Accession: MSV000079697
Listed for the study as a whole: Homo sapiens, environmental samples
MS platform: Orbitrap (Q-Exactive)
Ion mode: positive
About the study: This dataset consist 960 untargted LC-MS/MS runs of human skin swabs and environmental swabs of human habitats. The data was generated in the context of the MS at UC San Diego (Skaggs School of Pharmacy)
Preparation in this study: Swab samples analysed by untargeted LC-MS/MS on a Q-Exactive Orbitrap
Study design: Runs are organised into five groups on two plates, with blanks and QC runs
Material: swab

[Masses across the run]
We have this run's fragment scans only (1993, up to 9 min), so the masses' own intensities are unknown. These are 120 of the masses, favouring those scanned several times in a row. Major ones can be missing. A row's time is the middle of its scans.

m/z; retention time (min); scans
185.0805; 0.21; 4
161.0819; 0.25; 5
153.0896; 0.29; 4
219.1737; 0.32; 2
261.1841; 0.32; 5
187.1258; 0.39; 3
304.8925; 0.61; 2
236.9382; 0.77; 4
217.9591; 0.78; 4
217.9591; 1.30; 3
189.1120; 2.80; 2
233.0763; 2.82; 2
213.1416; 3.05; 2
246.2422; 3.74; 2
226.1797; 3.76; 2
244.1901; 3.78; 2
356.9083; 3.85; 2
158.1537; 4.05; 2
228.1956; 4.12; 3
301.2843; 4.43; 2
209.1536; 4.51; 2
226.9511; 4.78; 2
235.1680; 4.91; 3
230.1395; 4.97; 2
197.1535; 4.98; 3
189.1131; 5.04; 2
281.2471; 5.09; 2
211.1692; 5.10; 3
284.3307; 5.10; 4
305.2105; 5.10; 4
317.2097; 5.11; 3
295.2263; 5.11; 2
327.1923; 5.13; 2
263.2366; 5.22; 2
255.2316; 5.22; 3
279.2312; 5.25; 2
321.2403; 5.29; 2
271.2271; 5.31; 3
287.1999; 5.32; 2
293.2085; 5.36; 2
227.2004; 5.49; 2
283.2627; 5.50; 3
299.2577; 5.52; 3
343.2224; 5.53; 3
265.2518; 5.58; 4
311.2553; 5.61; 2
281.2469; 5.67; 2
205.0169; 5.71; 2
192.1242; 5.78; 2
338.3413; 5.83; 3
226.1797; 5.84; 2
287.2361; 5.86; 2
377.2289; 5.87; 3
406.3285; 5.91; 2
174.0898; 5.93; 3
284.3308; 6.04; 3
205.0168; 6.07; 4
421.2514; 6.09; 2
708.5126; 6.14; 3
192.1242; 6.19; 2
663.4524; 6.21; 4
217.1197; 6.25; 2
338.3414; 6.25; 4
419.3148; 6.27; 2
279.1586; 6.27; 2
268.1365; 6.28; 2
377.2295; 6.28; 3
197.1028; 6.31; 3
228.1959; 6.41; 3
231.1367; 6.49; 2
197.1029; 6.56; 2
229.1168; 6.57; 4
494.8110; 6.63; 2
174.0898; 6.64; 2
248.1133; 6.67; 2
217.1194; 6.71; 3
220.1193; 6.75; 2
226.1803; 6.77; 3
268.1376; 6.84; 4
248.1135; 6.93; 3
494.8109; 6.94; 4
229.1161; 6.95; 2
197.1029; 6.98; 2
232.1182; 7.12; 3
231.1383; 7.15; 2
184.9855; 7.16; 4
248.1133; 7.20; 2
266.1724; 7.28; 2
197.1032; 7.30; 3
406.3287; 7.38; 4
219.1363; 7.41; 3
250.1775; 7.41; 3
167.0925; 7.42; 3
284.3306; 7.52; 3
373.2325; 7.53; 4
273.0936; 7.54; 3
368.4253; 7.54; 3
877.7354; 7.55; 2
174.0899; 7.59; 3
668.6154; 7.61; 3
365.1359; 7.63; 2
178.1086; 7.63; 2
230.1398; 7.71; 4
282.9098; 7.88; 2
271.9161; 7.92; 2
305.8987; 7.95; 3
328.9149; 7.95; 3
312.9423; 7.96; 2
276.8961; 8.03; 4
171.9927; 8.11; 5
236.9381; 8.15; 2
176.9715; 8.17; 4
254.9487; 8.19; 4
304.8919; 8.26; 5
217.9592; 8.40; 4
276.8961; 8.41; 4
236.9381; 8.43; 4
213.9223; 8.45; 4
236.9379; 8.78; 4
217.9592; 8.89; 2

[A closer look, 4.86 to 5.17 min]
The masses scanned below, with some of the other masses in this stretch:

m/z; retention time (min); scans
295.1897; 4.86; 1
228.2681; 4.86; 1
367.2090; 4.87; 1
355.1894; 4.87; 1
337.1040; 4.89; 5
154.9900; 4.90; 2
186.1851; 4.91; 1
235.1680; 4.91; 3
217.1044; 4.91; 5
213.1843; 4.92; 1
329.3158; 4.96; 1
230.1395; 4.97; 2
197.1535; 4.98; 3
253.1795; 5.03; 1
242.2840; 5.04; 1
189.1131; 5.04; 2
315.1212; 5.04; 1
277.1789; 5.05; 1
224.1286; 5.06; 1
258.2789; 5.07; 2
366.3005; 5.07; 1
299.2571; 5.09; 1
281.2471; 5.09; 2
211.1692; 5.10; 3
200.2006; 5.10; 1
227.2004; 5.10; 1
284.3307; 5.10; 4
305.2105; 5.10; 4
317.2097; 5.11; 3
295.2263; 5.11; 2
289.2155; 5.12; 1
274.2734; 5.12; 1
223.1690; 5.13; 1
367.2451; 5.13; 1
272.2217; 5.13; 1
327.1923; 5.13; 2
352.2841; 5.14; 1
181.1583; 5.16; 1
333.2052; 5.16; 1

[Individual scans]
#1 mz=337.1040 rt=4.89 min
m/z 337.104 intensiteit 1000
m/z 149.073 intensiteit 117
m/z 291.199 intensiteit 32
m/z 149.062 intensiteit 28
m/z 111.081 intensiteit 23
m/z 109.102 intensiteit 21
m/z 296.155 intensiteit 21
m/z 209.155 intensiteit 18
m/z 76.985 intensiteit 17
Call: Composition C18H18NaO5+; not identified further. Another ion of the same compound would help confirm this.

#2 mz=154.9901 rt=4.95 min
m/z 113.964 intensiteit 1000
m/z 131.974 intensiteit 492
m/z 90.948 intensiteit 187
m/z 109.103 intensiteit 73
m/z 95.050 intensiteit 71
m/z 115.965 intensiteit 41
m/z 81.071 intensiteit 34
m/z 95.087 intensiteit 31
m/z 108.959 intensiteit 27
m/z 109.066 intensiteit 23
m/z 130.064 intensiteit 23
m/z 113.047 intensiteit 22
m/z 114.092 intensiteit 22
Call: Likely iron adduct ion: FeC4H7N2O+. Estimated probability 0.92.

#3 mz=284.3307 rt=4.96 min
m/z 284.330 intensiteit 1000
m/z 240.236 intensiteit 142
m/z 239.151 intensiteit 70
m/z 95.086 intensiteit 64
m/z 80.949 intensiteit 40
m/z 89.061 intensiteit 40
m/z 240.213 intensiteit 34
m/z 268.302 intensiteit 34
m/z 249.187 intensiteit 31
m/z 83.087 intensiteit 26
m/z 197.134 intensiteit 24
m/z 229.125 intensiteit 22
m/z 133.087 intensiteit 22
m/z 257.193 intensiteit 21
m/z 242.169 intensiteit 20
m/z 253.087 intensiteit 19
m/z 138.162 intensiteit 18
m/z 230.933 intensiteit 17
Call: Tentative composition C19H42N+. A better scan would help confirm this.

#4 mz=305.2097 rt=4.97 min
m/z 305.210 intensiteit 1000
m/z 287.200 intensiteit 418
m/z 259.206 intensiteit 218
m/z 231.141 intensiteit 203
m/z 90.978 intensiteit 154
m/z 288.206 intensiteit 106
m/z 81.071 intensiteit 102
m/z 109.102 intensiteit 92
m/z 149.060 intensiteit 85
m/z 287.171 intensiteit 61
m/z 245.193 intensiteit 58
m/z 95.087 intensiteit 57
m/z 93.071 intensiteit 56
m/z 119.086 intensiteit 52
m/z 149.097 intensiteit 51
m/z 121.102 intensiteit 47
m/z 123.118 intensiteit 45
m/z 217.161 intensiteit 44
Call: Losses from the precursor: H2O to 287.200, CH2O2 to 259.206.

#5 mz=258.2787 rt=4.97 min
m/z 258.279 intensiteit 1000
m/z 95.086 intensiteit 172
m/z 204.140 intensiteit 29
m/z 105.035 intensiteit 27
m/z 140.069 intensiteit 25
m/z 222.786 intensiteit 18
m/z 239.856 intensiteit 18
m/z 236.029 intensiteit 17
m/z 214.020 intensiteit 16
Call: Tentative composition C16H36NO+. Estimated probability 0.69.
Peak formulas, by exact mass: 95.086 C7H11+ | 258.279 C16H36NO+ precursor

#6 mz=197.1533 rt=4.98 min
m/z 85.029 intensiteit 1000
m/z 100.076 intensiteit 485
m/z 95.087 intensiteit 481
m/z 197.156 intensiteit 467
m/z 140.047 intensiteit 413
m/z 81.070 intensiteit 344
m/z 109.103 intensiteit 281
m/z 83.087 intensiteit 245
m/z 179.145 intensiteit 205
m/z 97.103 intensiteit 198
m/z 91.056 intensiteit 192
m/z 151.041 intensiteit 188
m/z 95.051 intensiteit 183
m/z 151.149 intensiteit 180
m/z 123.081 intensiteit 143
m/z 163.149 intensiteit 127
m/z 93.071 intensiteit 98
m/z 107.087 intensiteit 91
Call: Composition C12H21O2+; not identified further.

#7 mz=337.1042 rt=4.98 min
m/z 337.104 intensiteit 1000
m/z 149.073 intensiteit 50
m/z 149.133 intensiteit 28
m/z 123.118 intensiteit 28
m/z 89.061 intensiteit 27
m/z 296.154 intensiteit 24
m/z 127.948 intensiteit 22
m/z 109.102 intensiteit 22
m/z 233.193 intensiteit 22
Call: Tentative composition C18H18NaO5+. A better scan would help confirm this.

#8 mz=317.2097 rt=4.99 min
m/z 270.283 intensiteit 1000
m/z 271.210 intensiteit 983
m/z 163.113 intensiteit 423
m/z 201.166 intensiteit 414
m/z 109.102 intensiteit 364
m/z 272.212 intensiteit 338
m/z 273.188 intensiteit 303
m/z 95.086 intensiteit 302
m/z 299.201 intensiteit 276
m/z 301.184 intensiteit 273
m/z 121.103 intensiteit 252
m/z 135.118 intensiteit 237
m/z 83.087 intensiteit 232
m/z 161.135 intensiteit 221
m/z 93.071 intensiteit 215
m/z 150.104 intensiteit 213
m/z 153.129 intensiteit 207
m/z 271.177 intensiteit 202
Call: Losses from the precursor: H2O to 299.201. Fragments with one fitting formula: 93.071 C7H9+.

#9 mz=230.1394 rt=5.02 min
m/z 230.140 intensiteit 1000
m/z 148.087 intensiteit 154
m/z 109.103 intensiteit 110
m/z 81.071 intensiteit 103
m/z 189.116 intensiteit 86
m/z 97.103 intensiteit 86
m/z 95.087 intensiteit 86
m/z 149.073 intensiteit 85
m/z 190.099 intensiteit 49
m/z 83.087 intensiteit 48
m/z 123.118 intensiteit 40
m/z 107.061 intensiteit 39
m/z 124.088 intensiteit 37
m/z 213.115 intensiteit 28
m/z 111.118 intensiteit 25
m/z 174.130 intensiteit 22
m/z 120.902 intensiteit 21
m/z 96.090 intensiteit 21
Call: Tentative composition C11H20NO4+. A better scan would help confirm this.

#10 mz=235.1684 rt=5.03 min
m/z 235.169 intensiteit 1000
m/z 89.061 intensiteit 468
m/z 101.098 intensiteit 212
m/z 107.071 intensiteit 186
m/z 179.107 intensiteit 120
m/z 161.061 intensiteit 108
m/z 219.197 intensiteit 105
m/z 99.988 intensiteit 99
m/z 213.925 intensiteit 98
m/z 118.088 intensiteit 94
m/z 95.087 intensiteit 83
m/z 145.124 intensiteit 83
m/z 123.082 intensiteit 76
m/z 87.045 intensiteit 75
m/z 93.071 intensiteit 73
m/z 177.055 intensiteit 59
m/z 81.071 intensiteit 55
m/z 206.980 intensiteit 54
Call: Tentative composition C15H23O2+. A better scan would help confirm this.

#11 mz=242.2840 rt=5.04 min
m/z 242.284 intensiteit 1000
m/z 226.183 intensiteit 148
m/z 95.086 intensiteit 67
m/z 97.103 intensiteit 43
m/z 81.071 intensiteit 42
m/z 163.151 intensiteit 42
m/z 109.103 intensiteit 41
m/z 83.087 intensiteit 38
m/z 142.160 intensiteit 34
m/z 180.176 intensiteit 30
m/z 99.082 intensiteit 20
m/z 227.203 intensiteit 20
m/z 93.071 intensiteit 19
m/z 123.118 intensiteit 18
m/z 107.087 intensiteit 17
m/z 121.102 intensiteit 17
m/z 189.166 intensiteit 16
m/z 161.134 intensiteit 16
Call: Tentative composition C16H36N+.

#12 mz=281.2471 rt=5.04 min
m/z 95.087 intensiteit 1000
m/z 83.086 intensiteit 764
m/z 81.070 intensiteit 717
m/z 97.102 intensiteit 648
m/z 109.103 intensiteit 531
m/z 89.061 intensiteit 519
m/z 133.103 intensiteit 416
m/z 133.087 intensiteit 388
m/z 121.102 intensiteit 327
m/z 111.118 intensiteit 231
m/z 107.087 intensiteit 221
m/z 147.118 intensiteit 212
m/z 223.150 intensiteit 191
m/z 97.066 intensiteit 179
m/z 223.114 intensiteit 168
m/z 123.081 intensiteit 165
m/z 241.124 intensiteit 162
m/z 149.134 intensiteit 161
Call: Composition C18H33O2+; not identified further. A better scan would help confirm this.

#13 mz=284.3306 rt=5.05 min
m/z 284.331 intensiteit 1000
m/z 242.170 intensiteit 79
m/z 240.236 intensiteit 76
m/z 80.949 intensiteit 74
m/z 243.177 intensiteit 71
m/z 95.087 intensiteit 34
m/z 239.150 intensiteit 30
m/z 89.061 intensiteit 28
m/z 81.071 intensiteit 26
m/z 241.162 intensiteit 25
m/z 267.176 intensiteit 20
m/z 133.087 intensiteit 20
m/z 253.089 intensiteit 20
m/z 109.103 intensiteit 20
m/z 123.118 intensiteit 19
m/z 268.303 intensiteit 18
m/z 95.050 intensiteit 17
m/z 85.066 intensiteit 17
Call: Tentative composition C19H42N+. A better scan would help confirm this.

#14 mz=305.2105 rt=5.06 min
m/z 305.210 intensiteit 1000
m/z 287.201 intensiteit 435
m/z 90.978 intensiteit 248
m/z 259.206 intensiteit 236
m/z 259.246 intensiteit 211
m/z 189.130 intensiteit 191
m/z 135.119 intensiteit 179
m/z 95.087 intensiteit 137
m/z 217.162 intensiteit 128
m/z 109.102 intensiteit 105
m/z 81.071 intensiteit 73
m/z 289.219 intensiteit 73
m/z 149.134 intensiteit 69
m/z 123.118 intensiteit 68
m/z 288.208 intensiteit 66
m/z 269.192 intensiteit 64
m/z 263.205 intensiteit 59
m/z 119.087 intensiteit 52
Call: Ion C19H29O3+, likely [M+H]+ of C19H28O3; structure open.

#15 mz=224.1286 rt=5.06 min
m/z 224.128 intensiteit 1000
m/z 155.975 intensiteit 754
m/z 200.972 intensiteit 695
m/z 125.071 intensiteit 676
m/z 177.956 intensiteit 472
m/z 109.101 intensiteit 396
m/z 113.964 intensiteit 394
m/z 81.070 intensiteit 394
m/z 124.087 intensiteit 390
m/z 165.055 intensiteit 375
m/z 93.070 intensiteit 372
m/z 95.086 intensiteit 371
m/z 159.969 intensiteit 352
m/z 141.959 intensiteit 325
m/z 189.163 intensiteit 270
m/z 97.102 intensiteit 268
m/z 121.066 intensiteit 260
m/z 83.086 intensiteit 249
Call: Tentative composition C12H18NO3+. The call may need more than this one scan.

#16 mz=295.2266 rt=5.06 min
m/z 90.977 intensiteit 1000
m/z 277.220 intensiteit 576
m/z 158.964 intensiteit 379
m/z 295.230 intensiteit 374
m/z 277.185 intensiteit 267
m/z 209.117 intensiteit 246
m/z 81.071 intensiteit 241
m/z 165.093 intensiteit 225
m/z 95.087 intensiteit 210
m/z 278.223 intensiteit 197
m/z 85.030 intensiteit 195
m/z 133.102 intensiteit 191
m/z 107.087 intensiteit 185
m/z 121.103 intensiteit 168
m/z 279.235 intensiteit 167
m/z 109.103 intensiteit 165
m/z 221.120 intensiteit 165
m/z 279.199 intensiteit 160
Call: Composition C18H31O3+; not identified further.

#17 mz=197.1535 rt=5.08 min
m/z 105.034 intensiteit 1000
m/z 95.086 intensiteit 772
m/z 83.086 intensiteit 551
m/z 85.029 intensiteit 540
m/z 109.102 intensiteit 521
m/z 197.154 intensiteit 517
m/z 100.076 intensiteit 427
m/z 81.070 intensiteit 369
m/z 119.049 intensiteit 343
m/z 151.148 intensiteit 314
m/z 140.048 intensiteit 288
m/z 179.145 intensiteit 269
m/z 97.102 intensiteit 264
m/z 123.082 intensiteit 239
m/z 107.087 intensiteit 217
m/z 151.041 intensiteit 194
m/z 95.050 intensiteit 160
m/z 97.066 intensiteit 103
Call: Composition C12H21O2+; not identified further. Estimated probability 0.98.
Peak formulas, by exact mass: 81.070 C6H9+ | 83.086 C6H11+ | 85.029 C4H5O2+ | 95.050 C6H7O+ | 95.086 C7H11+ | 97.066 C6H9O+ | 97.102 C7H13+ | 107.087 C8H11+ | 109.102 C8H13+ | 123.082 C8H11O+ | 151.148 C11H19+ | 197.154 C12H21O2+ precursor

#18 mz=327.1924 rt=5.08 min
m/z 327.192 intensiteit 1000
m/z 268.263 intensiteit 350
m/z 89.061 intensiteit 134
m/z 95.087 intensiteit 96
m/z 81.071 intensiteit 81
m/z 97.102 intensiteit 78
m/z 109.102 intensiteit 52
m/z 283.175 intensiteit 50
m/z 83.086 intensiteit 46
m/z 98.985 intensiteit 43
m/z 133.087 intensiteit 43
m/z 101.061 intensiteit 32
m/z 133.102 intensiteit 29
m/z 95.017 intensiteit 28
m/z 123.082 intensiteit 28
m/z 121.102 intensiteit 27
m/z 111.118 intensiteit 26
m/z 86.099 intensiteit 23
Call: Comes out with scan 14, and the two masses fit one molecule, C19H28O3, as [M+H]+ there and [M+Na]+ here. The ion is then C19H28NaO3+.

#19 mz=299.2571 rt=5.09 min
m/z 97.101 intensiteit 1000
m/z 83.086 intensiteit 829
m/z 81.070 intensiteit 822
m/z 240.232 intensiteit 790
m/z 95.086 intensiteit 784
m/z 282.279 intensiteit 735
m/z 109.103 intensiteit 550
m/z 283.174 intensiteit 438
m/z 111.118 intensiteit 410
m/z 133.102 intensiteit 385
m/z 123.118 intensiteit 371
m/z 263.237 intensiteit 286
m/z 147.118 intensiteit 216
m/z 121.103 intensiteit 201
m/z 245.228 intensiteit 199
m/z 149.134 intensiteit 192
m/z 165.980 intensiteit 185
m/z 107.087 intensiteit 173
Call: Ion C18H35O3+, likely [M+H]+ of C18H34O3; structure open. Estimated probability 0.76.
Structure candidates for C18H34O3 [M+H]+, most likely first: FA 18:1+1O, CCCCCCCCC1OC1CCCCCCCC(=O)O 29% | 10-Oxooctadecanoic acid, CCCCCCCCC(=O)CCCCCCCCC(=O)O 5% | 12-Oxooctadecanoic acid, CCCCCCC(=O)CCCCCCCCCCC(=O)O 4% | not listed 62%
Peak formulas, by exact mass: 81.070 C6H9+ | 83.086 C6H11+ | 95.086 C7H11+ | 97.101 C7H13+ | 107.087 C8H11+ | 111.118 C8H15+ | 121.103 C9H13+ | 123.118 C9H15+ | 133.102 C10H13+ | 147.118 C11H15+ | 149.134 C11H17+ | 245.228 C18H29+ | 263.237 C18H31O+

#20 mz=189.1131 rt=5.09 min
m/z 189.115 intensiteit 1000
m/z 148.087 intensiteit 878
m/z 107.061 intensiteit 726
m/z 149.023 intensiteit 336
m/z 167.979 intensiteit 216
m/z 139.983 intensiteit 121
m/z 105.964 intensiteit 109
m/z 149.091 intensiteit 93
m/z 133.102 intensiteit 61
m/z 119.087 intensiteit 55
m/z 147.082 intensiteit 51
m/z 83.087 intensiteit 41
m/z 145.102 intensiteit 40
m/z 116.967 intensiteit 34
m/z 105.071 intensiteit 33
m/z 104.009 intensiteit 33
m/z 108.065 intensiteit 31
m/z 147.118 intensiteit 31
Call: Composition C10H13N4+; not identified further. A better scan would help confirm this. Estimated probability 0.98.
Peak formulas, by exact mass: 83.087 C6H11+ | 107.061 C6H7N2+ | 148.087 C8H10N3+ | 189.115 C10H13N4+ precursor

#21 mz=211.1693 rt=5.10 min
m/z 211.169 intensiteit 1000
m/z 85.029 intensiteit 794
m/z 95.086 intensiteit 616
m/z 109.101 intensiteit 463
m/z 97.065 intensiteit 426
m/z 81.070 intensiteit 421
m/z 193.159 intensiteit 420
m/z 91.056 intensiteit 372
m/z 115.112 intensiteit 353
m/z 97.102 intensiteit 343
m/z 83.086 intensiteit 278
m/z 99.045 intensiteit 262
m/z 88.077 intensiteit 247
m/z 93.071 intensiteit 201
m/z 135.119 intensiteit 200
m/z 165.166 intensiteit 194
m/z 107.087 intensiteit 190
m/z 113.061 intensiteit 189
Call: Ion C13H23O2+, likely [M+H]+ of C13H22O2; structure open. Estimated probability 0.76.
Peak formulas, by exact mass: 81.070 C6H9+ | 83.086 C6H11+ | 85.029 C4H5O2+ | 91.056 C7H7+ | 95.086 C7H11+ | 97.065 C6H9O+ | 97.102 C7H13+ | 107.087 C8H11+ | 109.101 C8H13+ | 115.112 C7H15O+ | 193.159 C13H21O+ | 211.169 C13H23O2+ precursor

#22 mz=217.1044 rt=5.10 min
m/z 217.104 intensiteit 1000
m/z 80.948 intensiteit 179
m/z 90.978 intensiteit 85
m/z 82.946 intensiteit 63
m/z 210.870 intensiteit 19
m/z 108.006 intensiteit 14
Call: Reads as inorganic or metal-containing ion. Estimated probability 0.80.

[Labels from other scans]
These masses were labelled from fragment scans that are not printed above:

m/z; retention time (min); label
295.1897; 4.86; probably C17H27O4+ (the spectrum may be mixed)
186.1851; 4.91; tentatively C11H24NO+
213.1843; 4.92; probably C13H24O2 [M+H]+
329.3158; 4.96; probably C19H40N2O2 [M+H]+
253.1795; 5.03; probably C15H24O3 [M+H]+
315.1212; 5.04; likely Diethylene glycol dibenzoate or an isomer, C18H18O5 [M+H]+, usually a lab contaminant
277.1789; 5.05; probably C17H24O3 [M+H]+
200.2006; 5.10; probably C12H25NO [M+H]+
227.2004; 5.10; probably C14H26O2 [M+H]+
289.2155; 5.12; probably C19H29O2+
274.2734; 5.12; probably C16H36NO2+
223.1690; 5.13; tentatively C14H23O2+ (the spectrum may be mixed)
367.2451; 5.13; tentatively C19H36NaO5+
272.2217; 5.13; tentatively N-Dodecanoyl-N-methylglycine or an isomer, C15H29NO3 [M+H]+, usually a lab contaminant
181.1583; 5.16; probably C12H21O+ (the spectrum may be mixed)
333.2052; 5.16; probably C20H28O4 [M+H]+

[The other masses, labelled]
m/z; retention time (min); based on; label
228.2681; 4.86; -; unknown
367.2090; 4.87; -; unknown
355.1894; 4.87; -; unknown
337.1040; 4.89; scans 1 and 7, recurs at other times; probably C18H18NaO5+ (perhaps background, or a peak's tail)
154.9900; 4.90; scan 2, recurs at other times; probably an iron adduct ion (perhaps background, or a peak's tail)
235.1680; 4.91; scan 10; tentatively C15H23O2+
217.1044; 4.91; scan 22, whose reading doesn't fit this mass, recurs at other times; unknown (perhaps background, or a peak's tail)
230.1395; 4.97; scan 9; tentatively C11H20NO4+
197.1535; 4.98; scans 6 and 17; probably C12H21O2+
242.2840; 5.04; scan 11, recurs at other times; tentatively C16H36N+ (perhaps background, or a peak's tail)
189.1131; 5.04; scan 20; probably C10H13N4+
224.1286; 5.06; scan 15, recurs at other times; tentatively C12H18NO3+ (perhaps background, or a peak's tail)
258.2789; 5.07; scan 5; tentatively C16H36NO+
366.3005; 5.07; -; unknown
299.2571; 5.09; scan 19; probably C18H34O3 [M+H]+
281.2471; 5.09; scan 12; probably C18H33O2+
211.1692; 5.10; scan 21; probably C13H22O2 [M+H]+
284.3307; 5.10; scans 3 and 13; tentatively C19H42N+
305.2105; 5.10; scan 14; probably C19H28O3 [M+H]+
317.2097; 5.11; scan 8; unknown
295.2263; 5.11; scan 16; probably C18H31O3+
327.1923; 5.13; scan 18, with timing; probably [M+Na]+ of the molecule that gives 305.2105 (C19H28O3)
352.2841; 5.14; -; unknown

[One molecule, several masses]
- At 5.10 min, 2 masses probably come from one molecule, C19H28O3: 305.2105 [M+H]+ and 327.1923 [M+Na]+.